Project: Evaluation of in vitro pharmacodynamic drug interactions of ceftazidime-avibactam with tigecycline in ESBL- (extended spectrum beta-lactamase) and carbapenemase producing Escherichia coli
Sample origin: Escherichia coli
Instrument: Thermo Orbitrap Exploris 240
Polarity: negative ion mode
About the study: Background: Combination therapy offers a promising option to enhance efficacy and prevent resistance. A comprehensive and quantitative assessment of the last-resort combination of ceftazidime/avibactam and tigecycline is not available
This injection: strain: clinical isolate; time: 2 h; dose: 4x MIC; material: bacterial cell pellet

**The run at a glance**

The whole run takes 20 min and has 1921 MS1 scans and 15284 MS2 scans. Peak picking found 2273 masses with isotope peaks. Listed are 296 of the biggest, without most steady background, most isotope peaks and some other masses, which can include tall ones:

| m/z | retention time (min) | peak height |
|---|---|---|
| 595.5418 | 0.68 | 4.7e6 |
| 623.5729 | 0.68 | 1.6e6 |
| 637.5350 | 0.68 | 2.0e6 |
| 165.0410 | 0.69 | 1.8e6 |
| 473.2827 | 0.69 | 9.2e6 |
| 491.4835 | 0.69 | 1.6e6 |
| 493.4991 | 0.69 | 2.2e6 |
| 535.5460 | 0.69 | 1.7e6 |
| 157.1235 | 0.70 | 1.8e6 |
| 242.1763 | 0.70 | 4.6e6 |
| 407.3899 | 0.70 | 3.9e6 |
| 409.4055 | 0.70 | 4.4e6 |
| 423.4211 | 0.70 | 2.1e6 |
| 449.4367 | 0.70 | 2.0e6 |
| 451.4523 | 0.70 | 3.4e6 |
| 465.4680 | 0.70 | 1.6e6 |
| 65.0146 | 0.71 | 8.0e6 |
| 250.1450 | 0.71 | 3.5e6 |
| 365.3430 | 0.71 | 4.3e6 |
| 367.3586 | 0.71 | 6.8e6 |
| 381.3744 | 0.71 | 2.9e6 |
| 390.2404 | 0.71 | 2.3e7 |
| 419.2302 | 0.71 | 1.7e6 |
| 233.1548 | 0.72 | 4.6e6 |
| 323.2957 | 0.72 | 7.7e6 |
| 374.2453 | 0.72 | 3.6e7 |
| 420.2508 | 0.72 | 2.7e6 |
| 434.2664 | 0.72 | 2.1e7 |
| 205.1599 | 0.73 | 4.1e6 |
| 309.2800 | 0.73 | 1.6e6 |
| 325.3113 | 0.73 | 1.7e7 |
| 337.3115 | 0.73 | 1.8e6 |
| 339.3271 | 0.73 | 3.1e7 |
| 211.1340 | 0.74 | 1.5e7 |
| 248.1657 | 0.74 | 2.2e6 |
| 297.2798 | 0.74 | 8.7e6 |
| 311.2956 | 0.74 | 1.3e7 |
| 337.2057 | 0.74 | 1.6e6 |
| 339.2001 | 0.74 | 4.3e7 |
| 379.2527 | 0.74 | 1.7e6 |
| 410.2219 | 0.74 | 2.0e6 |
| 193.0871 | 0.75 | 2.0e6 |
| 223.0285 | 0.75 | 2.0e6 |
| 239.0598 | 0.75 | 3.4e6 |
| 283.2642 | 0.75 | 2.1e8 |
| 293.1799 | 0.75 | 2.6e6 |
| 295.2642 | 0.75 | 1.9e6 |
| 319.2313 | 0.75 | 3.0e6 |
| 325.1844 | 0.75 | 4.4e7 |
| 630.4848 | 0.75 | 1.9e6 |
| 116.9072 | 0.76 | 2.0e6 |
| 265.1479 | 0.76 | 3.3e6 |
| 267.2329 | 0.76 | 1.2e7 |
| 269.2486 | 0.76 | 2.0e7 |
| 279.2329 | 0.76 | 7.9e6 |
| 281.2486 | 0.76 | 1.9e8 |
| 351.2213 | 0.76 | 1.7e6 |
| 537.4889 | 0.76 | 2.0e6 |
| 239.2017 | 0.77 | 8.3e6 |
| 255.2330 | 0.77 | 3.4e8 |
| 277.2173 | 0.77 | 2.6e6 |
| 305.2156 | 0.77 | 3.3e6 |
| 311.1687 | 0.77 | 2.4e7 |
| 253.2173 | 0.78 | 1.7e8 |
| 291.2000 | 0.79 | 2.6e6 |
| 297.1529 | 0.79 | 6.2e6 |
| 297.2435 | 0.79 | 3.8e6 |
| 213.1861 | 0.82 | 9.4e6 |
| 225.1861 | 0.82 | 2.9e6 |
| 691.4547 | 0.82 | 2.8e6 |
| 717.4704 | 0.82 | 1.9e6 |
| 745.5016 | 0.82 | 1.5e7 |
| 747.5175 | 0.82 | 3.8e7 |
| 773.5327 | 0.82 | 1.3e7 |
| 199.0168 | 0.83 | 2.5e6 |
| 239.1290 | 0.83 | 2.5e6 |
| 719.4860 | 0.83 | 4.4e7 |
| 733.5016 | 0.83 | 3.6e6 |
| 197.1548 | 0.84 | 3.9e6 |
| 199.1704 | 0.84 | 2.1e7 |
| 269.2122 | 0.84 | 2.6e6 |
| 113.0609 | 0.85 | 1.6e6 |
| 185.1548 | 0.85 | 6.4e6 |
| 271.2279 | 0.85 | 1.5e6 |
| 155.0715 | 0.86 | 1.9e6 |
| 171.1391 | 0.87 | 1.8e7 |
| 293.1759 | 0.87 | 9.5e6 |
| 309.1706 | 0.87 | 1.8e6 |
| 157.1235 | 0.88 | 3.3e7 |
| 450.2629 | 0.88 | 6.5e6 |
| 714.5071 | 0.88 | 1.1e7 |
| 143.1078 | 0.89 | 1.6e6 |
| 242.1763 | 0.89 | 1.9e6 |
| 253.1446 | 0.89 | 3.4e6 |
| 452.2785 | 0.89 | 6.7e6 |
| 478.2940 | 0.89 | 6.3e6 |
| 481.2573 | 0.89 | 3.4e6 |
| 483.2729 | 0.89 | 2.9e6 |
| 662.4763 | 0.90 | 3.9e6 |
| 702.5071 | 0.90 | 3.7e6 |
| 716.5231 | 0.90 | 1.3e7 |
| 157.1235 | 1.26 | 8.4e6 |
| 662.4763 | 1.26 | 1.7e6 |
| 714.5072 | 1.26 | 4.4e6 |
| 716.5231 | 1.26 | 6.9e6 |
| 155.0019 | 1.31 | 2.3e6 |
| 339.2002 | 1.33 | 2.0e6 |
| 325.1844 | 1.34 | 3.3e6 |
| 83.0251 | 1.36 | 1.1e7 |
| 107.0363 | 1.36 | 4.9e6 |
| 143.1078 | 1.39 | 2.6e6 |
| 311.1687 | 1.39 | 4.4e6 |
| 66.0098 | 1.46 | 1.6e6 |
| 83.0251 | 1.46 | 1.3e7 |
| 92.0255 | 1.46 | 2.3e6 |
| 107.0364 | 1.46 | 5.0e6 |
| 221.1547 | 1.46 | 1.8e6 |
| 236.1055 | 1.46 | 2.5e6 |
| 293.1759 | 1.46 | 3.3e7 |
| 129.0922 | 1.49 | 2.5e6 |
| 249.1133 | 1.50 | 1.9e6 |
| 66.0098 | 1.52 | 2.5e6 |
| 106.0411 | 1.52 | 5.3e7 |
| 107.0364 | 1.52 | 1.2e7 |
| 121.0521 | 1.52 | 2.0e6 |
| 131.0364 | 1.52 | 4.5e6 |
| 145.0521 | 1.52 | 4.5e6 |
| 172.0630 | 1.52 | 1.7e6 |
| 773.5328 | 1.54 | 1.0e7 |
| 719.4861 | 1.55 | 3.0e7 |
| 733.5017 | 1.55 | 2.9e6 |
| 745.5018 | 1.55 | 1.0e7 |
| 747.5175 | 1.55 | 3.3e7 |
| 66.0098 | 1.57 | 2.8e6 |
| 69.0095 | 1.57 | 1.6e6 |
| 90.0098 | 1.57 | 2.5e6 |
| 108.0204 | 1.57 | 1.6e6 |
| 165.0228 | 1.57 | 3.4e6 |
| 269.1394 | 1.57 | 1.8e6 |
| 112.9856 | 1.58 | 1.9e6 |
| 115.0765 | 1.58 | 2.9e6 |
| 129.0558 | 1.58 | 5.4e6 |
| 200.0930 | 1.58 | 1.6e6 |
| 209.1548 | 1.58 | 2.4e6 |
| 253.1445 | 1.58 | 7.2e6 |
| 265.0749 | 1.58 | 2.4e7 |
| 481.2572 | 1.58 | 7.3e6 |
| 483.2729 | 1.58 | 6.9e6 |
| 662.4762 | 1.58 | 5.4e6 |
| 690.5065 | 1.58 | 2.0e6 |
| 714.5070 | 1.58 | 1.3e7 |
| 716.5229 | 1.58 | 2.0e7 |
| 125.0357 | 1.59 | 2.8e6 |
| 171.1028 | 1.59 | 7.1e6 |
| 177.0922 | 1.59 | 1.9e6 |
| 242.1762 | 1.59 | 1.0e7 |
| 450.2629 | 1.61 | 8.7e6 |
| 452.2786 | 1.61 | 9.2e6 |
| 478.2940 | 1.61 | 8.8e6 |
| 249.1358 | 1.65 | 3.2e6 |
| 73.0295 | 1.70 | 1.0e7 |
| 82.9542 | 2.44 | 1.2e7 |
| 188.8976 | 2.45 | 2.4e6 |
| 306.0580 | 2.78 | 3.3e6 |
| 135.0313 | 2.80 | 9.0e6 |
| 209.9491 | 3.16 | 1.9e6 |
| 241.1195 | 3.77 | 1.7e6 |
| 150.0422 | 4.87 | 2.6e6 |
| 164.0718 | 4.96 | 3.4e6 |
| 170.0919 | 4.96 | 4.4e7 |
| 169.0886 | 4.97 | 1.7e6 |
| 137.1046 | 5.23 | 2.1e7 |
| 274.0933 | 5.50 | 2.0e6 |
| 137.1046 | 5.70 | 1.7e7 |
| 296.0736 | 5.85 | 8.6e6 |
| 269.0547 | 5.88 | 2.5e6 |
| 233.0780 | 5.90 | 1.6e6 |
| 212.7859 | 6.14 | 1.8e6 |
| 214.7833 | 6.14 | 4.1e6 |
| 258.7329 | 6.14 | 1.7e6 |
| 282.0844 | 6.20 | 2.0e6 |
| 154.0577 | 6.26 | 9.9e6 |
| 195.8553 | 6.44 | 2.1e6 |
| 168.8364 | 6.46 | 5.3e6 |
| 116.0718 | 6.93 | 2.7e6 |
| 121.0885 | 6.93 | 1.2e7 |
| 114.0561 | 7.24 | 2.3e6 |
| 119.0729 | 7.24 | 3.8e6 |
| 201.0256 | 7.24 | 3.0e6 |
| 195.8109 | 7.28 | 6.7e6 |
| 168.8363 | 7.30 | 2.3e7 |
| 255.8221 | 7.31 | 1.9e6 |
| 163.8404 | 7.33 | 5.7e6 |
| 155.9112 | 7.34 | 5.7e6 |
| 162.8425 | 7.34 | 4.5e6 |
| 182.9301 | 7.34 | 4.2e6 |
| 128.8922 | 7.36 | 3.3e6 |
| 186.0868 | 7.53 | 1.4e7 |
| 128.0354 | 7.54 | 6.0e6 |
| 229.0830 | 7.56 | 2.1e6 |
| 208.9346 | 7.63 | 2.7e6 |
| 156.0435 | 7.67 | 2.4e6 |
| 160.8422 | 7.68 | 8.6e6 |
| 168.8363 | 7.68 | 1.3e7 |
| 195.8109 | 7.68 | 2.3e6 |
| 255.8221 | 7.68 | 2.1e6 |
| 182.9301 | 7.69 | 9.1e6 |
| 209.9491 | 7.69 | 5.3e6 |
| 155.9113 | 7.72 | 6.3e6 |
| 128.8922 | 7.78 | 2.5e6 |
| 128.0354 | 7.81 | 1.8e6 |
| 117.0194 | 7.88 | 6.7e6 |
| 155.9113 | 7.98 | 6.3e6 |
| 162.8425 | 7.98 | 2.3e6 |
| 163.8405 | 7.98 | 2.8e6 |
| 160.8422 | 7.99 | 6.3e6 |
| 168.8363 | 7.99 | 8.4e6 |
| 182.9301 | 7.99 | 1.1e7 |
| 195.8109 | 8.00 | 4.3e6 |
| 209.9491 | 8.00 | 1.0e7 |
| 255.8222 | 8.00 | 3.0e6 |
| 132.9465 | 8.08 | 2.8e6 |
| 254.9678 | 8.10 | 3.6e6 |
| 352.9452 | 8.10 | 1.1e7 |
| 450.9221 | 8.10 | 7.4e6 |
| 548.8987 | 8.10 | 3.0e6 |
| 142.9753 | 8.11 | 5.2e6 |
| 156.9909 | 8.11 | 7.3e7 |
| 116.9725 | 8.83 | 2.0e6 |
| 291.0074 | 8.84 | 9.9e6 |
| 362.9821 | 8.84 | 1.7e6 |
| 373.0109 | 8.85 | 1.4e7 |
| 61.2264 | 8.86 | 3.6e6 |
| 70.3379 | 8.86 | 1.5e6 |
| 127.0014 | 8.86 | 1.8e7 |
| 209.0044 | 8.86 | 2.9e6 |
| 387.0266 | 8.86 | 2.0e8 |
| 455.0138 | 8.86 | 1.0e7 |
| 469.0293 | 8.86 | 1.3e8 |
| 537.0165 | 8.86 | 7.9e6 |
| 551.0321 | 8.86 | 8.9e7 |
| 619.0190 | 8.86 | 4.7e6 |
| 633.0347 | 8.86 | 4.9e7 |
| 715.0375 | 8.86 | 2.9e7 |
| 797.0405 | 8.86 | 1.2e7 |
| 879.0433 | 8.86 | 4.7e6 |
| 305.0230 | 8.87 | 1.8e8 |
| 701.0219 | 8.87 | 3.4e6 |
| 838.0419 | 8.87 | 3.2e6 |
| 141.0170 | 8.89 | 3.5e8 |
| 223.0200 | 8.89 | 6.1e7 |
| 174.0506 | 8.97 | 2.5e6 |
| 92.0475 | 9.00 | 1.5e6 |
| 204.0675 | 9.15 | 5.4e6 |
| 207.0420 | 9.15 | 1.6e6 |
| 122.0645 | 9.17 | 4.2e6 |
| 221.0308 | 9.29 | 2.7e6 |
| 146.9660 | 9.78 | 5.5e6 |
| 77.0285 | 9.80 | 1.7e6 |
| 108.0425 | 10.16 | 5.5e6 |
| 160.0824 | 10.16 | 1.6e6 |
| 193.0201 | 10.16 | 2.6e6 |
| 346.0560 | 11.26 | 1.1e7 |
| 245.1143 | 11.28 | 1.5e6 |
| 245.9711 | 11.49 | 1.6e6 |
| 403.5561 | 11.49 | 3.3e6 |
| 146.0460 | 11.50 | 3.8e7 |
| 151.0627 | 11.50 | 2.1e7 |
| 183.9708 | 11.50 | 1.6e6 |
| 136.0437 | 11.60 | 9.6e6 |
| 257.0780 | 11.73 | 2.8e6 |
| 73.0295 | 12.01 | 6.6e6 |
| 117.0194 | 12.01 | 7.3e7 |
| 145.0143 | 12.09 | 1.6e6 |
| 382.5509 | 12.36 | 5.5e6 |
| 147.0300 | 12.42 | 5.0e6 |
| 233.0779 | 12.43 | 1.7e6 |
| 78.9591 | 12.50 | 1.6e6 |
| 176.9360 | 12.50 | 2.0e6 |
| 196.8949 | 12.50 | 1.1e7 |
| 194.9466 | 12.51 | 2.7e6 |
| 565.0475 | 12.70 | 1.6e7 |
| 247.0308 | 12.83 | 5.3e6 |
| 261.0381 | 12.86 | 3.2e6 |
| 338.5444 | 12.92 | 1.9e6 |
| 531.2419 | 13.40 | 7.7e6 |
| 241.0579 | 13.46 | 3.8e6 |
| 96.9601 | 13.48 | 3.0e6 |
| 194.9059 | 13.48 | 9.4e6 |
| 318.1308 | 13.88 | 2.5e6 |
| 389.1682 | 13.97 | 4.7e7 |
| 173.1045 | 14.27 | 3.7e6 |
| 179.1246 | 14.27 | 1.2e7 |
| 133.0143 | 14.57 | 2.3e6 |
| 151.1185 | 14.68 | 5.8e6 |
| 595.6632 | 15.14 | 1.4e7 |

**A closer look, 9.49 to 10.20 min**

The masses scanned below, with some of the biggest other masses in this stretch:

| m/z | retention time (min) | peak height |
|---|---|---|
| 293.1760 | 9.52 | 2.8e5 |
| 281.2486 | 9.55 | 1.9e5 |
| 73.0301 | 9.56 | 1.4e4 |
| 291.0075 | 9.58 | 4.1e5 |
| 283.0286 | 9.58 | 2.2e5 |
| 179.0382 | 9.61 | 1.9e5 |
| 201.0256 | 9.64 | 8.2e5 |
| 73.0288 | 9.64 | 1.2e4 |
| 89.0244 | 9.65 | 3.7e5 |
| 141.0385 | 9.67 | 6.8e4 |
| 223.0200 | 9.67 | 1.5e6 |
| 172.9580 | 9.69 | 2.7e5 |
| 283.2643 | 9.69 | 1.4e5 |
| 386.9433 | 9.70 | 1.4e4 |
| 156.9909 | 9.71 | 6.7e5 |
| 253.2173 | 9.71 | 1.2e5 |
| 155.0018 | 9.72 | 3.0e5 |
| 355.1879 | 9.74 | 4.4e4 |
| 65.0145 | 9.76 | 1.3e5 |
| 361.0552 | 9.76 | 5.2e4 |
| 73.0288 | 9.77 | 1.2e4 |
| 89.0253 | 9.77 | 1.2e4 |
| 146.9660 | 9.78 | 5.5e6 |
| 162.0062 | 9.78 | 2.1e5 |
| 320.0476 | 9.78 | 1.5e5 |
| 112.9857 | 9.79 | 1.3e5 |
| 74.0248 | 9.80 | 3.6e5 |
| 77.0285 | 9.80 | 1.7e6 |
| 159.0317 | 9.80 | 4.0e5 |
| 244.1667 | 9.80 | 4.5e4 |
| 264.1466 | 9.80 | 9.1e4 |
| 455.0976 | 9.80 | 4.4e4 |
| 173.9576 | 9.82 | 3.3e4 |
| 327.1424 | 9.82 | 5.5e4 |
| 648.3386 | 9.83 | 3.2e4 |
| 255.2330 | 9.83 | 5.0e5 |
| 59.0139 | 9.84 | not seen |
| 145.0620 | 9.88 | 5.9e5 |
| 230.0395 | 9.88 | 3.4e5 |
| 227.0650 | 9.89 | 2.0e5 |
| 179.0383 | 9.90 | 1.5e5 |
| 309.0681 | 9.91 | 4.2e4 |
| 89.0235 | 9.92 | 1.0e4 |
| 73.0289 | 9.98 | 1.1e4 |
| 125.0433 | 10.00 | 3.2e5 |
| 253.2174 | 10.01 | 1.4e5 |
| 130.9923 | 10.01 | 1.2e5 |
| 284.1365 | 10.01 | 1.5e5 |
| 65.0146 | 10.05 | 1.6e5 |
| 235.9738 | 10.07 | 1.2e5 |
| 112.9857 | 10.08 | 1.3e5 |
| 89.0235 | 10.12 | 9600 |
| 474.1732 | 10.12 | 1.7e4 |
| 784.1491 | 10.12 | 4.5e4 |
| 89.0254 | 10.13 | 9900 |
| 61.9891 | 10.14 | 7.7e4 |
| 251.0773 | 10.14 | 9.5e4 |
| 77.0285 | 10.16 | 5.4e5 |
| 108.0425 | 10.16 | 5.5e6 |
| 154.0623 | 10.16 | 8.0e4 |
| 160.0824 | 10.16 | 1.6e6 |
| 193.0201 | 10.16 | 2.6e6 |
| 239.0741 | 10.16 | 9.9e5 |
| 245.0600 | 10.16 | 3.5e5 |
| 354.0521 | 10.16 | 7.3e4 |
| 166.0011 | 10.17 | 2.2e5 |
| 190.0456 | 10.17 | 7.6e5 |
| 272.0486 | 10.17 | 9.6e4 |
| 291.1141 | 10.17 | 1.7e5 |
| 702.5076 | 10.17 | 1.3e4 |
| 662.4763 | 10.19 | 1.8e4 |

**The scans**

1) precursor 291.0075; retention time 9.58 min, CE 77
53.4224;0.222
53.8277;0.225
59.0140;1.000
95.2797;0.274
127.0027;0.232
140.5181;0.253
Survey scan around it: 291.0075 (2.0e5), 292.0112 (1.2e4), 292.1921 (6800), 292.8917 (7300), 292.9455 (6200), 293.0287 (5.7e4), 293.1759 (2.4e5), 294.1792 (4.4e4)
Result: The ion is C7H14Cl2N2O4P-. A better scan would help confirm this.

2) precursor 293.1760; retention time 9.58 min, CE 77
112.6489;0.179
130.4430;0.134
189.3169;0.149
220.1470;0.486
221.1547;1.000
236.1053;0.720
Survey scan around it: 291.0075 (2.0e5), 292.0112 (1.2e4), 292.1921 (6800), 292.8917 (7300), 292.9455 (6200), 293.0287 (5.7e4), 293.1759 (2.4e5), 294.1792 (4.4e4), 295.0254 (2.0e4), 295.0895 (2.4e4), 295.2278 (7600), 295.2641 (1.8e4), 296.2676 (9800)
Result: Ion C17H25O4-, likely [M-H]- of C17H26O4; structure open.
Annotated peaks:
- 236.1053 C13H16O4-•
- 221.1547 C14H21O2- (C3H4O2 lost)
- 220.1470 C14H20O2-•
Possible structures for C17H26O4 [M-H]- (probability):
- CC(C)(C)C1=CC(O)(CCC(=O)O)C=C(C(C)(C)C)C1=O, p=0.37
- CCOC(=O)C1=CC(O)(C(C)(C)C)C(=O)C(C(C)(C)C)=C1, p=0.04
- (3,5-ditert-butyl-4-hydroxyphenyl) 3-hydroxypropanoate, CC(C)(C)c1cc(OC(=O)CCO)cc(C(C)(C)C)c1O, p=0.04
- something else, p=0.55

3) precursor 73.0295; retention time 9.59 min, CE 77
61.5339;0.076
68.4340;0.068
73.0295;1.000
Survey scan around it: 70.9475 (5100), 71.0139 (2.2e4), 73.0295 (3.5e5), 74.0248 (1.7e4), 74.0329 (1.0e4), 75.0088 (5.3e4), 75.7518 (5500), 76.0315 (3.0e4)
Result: The ion is C3H5O2-. A better scan would help confirm this.

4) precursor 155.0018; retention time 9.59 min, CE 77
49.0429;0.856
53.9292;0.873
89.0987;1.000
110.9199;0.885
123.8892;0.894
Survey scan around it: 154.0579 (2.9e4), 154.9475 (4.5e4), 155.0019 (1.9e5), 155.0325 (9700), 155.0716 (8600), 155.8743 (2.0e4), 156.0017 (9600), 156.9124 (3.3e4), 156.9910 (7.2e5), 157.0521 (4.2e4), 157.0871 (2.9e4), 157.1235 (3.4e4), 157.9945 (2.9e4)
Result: Tentative composition C3H7O5S-. A better scan would help confirm this. Some main peaks are unassigned, so the spectrum may be mixed.

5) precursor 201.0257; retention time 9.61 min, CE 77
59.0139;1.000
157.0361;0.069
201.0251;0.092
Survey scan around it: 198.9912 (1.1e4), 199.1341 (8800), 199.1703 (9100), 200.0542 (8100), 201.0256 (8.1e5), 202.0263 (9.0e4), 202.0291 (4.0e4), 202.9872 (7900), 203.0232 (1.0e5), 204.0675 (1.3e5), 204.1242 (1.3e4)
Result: Candidate ion formulas, none certain: C5H13O4S2-, score 0.17. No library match.

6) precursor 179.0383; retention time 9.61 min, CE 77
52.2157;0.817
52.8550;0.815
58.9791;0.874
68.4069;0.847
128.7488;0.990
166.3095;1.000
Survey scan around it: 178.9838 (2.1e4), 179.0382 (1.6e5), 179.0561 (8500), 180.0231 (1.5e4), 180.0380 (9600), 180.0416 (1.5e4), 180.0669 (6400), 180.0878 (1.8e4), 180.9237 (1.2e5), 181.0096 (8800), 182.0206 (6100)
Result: Tentative composition C6H11O4S-. A better scan would help confirm this. Some main peaks are unassigned, so the spectrum may be mixed.

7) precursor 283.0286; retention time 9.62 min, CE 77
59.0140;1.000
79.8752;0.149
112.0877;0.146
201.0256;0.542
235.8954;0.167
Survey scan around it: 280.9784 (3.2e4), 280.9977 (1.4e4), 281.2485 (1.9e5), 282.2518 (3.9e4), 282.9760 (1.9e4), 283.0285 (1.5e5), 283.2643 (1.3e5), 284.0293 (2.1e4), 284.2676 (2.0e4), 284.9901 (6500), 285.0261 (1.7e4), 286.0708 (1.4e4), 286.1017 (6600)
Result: Formula: undetermined. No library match.

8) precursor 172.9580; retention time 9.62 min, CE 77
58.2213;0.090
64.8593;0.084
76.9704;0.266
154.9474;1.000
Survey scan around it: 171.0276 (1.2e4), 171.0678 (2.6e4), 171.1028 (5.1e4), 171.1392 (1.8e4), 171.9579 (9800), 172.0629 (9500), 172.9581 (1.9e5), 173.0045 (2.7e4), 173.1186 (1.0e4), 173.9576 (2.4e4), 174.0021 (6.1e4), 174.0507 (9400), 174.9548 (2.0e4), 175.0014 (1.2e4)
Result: Tentative composition C2H5O5S2-. A better scan would help confirm this.
Annotated peaks:
- 154.9474 C2H3O4S2- (H2O lost)
- 76.9704 CHO2S- (CH4O3S lost)

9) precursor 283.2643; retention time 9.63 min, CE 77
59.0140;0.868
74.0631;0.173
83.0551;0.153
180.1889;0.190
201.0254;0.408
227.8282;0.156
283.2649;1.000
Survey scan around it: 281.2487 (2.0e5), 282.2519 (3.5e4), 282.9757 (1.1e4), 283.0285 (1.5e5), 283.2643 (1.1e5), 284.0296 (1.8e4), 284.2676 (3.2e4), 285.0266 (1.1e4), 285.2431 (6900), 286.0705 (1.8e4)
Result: Ion C18H35O2-, likely [M-H]- of C18H36O2; structure open. The spectrum may be mixed.
Annotated peaks:
- 283.2649 precursor
- 59.0140 C2H3O2-
Possible structures for C18H36O2 [M-H]- (probability):
- Palmityl acetate, CCCCCCCCCCCCCCCCOC(C)=O, p=0.34
- something else, p=0.66

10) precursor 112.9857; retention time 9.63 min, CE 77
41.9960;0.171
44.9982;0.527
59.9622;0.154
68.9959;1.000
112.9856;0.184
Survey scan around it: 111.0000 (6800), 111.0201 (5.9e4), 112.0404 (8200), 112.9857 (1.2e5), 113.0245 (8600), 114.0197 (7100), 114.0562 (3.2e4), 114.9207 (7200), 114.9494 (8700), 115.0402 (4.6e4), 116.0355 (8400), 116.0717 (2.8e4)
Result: [M-H]- of C2HF3O2, probably Trifluoroacetic acid, O=C(O)C(F)(F)F. Likely class: Carboxylic acids and derivatives.
Annotated peaks:
- 112.9856 precursor
- 68.9959 CF3- (CO2 lost)
Possible structures for C2HF3O2 [M-H]- (probability):
- Trifluoroacetic acid, O=C(O)C(F)(F)F, p=0.81
- something else, p=0.19

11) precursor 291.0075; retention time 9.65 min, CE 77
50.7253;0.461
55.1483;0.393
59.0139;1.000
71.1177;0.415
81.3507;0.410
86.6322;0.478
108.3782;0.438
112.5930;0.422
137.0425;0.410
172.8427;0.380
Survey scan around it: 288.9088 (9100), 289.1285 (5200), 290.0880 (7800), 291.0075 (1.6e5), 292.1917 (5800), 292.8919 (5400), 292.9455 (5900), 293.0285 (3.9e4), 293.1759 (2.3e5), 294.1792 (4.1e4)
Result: Ion C7H14Cl2N2O4P-, likely [M-H]- of C7H15Cl2N2O4P; structure open. Some main peaks are unassigned, so the spectrum may be mixed.

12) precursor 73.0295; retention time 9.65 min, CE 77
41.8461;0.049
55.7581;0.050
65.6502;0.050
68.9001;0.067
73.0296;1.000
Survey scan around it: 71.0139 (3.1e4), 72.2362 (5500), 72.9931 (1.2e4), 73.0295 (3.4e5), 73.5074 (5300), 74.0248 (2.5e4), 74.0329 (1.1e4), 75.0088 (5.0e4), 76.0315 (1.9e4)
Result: Tentative composition C3H5O2-. A better scan would help confirm this.

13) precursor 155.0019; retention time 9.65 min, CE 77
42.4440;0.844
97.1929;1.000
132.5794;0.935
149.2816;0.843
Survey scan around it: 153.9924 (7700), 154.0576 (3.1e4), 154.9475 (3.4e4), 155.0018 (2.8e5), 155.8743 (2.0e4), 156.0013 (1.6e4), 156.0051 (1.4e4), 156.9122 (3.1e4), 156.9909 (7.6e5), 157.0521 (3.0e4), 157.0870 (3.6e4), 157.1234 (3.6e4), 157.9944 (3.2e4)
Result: Tentative composition C3H7O5S-. A better scan would help confirm this. Some main peaks are unassigned, so the spectrum may be mixed.

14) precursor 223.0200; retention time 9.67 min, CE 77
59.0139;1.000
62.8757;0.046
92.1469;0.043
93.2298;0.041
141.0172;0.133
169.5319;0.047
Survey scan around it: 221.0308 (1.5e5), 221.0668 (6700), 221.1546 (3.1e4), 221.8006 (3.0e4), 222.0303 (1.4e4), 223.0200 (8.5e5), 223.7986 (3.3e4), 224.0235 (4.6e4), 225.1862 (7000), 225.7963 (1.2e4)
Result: Probably not a sample metabolite as such: salt cluster ion, C6H9O6Na2-.

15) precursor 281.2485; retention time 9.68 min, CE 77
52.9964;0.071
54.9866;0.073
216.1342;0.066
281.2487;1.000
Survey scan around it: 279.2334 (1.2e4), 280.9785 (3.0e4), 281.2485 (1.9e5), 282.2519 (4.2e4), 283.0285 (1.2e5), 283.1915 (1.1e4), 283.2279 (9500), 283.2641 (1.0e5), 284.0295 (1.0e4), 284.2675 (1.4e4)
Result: The ion is C18H33O2-.

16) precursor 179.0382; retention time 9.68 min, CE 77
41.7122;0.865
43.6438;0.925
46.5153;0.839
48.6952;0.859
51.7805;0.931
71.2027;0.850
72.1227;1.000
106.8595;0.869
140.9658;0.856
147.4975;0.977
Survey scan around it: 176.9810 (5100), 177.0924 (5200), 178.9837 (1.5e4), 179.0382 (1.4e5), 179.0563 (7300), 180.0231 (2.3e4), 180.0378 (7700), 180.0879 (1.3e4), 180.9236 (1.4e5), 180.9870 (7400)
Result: Tentative composition C6H11O4S-. A better scan would help confirm this. Some main peaks are unassigned, so the spectrum may be mixed.

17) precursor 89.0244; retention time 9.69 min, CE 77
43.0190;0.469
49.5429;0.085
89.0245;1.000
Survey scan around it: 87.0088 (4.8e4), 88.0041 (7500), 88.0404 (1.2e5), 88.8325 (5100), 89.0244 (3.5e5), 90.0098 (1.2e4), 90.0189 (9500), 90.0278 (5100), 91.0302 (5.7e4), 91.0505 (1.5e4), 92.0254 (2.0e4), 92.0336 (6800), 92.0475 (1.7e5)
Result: The ion is C3H5O3-. A better scan would help confirm this.
Annotated peaks:
- 89.0245 precursor
- 43.0190 C2H3O- (CH2O2 lost)

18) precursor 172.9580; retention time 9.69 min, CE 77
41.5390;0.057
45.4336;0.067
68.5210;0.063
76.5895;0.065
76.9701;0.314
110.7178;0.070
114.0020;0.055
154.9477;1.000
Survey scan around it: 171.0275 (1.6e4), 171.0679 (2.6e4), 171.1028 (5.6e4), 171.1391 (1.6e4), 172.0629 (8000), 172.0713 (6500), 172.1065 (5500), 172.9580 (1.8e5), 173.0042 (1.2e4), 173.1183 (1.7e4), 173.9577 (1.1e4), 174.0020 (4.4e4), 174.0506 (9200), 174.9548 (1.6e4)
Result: The ion is C2H5O5S2-. A better scan would help confirm this.
Annotated peaks:
- 154.9477 C2H3O4S2- (H2O lost)
- 76.9701 CHO2S- (CH4O3S lost)

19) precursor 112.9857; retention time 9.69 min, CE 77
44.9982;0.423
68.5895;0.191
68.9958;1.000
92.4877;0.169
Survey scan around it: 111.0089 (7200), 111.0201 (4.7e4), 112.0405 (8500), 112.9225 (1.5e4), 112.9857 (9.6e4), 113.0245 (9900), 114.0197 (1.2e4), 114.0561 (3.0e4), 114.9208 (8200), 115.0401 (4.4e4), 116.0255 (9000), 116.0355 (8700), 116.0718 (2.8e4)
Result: [M-H]- of C2HF3O2, probably Trifluoroacetic acid, O=C(O)C(F)(F)F. Likely class: Carboxylic acids and derivatives.
Annotated peaks:
- 68.9958 CF3- (CO2 lost)
Possible structures for C2HF3O2 [M-H]- (probability):
- Trifluoroacetic acid, O=C(O)C(F)(F)F, p=0.81
- something else, p=0.19

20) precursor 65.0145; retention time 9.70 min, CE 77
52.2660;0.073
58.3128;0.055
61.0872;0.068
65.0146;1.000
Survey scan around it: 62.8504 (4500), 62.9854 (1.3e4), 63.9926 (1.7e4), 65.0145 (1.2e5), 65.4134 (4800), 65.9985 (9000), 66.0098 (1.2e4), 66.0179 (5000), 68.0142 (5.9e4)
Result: Tentative composition C3HN2-. A better scan would help confirm this.

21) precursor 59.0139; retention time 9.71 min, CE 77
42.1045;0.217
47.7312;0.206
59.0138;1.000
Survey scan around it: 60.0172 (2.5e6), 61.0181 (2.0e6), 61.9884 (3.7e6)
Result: The ion is C2H3O2-. A better scan would help confirm this.

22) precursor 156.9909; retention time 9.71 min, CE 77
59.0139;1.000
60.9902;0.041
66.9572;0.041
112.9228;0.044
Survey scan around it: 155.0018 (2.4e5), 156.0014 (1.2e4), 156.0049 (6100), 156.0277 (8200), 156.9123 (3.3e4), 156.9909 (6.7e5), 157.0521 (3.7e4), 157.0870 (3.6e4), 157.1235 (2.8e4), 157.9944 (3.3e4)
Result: Precursor loses H3PO4 to 59.0139. Formula: undetermined. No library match.

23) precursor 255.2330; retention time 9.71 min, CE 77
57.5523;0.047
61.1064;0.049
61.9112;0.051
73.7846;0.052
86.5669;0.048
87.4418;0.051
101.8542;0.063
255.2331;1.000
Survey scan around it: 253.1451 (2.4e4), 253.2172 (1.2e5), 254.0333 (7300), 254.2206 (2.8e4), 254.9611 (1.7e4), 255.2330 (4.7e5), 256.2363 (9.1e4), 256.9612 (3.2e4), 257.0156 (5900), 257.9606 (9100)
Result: Tentative composition C16H31O2-. A better scan would help confirm this.

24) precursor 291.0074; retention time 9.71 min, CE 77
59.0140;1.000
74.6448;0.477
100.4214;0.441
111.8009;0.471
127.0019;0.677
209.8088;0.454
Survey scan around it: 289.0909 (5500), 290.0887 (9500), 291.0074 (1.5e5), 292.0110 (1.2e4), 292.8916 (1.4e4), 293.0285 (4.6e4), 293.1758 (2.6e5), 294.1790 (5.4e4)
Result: Tentative composition C7H14Cl2N2O4P-. Some main peaks are unassigned, so the spectrum may be mixed.

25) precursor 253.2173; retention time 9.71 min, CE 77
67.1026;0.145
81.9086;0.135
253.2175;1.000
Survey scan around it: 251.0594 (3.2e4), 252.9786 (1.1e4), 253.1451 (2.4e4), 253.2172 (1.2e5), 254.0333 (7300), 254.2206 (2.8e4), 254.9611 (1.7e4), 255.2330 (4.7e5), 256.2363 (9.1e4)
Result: The ion is C16H29O2-. A better scan would help confirm this.

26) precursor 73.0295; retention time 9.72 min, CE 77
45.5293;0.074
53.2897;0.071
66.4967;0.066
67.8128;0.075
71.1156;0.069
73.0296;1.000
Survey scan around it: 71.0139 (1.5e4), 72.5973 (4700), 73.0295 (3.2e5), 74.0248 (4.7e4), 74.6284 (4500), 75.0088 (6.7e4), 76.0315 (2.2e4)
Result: Tentative composition C3H5O2-. A better scan would help confirm this.

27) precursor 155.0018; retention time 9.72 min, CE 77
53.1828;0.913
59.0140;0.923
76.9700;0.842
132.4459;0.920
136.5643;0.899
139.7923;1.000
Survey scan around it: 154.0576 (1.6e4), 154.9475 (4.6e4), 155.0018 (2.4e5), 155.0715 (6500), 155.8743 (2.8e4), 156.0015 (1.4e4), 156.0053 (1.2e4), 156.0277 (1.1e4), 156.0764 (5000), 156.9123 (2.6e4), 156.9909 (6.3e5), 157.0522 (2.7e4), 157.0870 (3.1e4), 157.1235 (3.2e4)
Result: Tentative composition C3H7O5S-.

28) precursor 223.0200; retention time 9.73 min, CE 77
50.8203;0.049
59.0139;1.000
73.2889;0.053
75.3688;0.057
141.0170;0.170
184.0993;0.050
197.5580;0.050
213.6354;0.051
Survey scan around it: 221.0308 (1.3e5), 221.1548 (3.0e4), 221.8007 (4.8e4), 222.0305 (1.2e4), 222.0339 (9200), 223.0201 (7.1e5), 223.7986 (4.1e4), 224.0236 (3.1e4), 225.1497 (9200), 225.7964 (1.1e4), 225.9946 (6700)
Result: Probably not a sample metabolite as such: salt cluster ion, C6H9O6Na2-. A better scan would help confirm this.

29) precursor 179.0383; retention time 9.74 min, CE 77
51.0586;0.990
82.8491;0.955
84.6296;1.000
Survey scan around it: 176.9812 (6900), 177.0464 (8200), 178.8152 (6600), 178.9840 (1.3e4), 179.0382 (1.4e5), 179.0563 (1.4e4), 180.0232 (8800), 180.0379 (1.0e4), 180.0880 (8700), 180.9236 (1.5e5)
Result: Tentative composition C6H11O4S-. A better scan would help confirm this. Some main peaks are unassigned, so the spectrum may be mixed.

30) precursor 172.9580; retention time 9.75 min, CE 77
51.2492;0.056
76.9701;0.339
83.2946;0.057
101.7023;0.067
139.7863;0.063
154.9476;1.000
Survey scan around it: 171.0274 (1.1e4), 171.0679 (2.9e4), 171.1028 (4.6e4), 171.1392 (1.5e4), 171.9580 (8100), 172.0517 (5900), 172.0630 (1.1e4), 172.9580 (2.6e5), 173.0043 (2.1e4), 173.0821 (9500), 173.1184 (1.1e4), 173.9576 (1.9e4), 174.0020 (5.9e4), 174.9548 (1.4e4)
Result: The ion is C2H5O5S2-. A better scan would help confirm this.
Annotated peaks:
- 154.9476 C2H3O4S2- (H2O lost)
- 76.9701 CHO2S- (CH4O3S lost)

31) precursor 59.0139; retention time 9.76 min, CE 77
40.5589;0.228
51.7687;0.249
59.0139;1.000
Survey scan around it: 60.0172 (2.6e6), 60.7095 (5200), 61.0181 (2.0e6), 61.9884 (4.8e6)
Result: The ion is C2H3O2-. A better scan would help confirm this.

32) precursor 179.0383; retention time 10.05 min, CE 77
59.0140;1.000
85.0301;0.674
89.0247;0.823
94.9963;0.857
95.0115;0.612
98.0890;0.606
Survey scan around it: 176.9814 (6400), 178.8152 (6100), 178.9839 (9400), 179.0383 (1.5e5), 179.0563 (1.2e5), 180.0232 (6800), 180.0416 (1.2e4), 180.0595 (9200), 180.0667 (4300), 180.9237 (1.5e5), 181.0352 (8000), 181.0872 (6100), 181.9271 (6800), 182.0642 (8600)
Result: The ion is C6H11O4S-.
Annotated peaks:
- 94.9963 C5H3S-
- 89.0247 C3H5O3- (C3H6OS lost)
- 85.0301 C4H5O2- (C2H6O2S lost)
- 59.0140 C2H3O2-
Possible structures for C6H12O4S [M-H]- (probability):
- CC(O)(C=S)C(O)C(O)CO, p=0.14
- 5-(2-sulfanylethyl)oxolane-2,3,4-triol, OC1OC(CCS)C(O)C1O, p=0.04
- 3,4,5,6-tetrahydroxyhexanethial, OCC(O)C(O)C(O)CC=S, p=0.04
- something else, p=0.78

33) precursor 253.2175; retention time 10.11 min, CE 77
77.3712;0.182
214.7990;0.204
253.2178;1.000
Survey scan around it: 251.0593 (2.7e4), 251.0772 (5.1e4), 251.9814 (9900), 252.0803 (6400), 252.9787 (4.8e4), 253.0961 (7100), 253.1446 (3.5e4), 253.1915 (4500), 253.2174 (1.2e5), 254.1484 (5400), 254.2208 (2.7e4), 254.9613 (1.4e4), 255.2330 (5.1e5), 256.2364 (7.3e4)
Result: The ion is C16H29O2-. A better scan would help confirm this.

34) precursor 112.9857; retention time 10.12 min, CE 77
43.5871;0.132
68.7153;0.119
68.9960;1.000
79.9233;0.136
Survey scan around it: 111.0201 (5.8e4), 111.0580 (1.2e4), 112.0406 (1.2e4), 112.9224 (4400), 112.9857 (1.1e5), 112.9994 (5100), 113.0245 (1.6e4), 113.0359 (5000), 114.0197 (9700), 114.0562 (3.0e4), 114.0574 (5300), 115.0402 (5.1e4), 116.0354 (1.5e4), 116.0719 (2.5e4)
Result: Ion C2F3O2-, likely [M-H]- of C2HF3O2; structure open. A better scan would help confirm this.
Annotated peaks:
- 68.9960 CF3- (CO2 lost)
Possible structures for C2HF3O2 [M-H]- (probability):
- Trifluoroacetic acid, O=C(O)C(F)(F)F, p=0.27
- 2,2-difluoro-2-hydroxyacetyl fluoride, O=C(F)C(O)(F)F, p=0.04
- something else, p=0.69

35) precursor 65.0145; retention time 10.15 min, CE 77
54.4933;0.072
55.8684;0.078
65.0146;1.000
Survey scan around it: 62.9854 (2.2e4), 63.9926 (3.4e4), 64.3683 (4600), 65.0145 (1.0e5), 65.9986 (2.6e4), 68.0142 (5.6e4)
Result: The ion is C3HN2-. A better scan would help confirm this.

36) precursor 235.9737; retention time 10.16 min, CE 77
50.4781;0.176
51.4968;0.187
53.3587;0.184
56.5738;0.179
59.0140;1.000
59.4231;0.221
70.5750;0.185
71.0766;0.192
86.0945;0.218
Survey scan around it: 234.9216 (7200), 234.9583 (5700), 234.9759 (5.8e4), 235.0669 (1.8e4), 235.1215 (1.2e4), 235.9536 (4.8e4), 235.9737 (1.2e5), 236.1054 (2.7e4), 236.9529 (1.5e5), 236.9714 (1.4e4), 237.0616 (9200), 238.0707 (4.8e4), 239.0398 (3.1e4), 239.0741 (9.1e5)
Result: Reads as inorganic or metal-containing ion. A better scan would help confirm this.

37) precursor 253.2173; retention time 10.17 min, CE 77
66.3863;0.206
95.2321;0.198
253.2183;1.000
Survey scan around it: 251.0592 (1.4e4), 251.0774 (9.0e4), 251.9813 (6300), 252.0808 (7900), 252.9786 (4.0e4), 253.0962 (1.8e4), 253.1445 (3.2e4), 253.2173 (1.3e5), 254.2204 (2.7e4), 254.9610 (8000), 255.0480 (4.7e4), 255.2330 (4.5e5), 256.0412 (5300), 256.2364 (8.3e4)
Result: The ion is C16H29O2-. A better scan would help confirm this.

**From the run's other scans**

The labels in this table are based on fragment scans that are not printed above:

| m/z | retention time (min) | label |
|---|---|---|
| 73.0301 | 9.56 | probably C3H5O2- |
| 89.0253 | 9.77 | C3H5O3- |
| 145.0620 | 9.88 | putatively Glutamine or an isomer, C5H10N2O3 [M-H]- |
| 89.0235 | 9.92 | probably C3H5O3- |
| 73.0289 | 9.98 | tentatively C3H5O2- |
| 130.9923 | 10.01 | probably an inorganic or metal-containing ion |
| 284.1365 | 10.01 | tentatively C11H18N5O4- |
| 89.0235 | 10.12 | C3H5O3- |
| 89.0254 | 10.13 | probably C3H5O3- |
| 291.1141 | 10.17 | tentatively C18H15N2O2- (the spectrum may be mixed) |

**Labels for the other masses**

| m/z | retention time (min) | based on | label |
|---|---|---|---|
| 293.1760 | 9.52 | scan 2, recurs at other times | probably C17H26O4 [M-H]- (perhaps background, or a peak's tail) |
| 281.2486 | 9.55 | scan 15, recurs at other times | probably C18H33O2- (perhaps background, or a peak's tail) |
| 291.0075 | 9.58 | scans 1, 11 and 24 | probably C7H15Cl2N2O4P [M-H]- (the spectrum may be mixed) |
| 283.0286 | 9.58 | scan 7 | unassigned |
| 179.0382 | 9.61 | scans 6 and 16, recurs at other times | tentatively C6H11O4S- (the spectrum may be mixed) (perhaps background, or a peak's tail) |
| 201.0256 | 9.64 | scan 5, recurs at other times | unassigned (perhaps background, or a peak's tail) |
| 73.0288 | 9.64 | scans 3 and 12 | probably C3H5O2- |
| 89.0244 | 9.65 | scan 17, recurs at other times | probably C3H5O3- (perhaps background, or a peak's tail) |
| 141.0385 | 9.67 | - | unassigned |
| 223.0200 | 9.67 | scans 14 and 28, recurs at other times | probably a salt cluster ion (perhaps background, or a peak's tail) |
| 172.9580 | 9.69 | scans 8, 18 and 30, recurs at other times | tentatively C2H5O5S2- (perhaps background, or a peak's tail) |
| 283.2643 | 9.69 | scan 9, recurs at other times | probably C18H36O2 [M-H]- (the spectrum may be mixed) (perhaps background, or a peak's tail) |
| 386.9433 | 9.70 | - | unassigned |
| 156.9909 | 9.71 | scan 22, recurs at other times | unassigned (perhaps background, or a peak's tail) |
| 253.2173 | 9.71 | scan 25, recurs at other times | probably C16H29O2- (perhaps background, or a peak's tail) |
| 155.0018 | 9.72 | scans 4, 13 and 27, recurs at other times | tentatively C3H7O5S- (the spectrum may be mixed) (perhaps background, or a peak's tail) |
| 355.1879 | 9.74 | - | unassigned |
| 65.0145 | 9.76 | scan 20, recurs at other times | tentatively C3HN2- (perhaps background, or a peak's tail) |
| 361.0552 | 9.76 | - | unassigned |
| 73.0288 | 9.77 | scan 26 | tentatively C3H5O2- |
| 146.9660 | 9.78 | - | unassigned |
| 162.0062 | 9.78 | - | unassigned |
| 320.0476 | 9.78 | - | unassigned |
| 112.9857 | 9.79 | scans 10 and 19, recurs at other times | likely Trifluoroacetic acid, C2HF3O2 [M-H]-, usually a lab contaminant (perhaps background, or a peak's tail) |
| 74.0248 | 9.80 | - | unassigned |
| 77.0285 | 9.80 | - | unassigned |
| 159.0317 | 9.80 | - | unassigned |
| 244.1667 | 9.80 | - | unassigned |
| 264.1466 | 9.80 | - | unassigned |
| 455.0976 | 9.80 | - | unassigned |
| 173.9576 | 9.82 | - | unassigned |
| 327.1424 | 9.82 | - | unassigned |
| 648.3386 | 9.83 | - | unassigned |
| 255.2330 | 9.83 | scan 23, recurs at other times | tentatively C16H31O2- (perhaps background, or a peak's tail) |
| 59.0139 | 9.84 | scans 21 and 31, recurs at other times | probably C2H3O2- (not in the survey scan, so doubtful) (perhaps background, or a peak's tail) |
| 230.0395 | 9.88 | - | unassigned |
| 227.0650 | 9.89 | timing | probably [M-H+CH3COONa]- of the molecule that gives 145.0620 (putatively Glutamine or an isomer) |
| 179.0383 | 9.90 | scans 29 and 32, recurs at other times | tentatively C6H11O4S- (the spectrum may be mixed) (perhaps background, or a peak's tail) |
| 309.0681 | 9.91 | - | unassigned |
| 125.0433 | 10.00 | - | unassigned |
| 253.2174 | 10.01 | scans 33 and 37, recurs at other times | probably C16H29O2- (perhaps background, or a peak's tail) |
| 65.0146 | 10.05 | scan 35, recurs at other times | probably C3HN2- (perhaps background, or a peak's tail) |
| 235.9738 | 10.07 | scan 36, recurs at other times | probably an inorganic or metal-containing ion (perhaps background, or a peak's tail) |
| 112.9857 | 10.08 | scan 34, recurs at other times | probably C2HF3O2 [M-H]- (perhaps background, or a peak's tail) |
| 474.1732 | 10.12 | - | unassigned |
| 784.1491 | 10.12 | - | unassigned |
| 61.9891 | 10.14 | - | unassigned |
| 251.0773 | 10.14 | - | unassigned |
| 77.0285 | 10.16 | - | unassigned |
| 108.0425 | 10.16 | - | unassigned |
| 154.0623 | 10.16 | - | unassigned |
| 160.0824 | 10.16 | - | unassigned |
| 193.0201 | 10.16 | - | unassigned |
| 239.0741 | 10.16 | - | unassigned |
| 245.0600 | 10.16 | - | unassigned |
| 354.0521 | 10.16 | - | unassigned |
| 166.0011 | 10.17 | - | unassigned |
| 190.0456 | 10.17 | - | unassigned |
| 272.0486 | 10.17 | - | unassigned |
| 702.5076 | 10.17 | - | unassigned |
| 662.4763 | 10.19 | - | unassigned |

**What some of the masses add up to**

- At 9.88 min, 2 masses probably come from one molecule, putatively Glutamine or an isomer (C5H10N2O3): 145.0620 [M-H]- and 227.0650 [M-H+CH3COONa]-.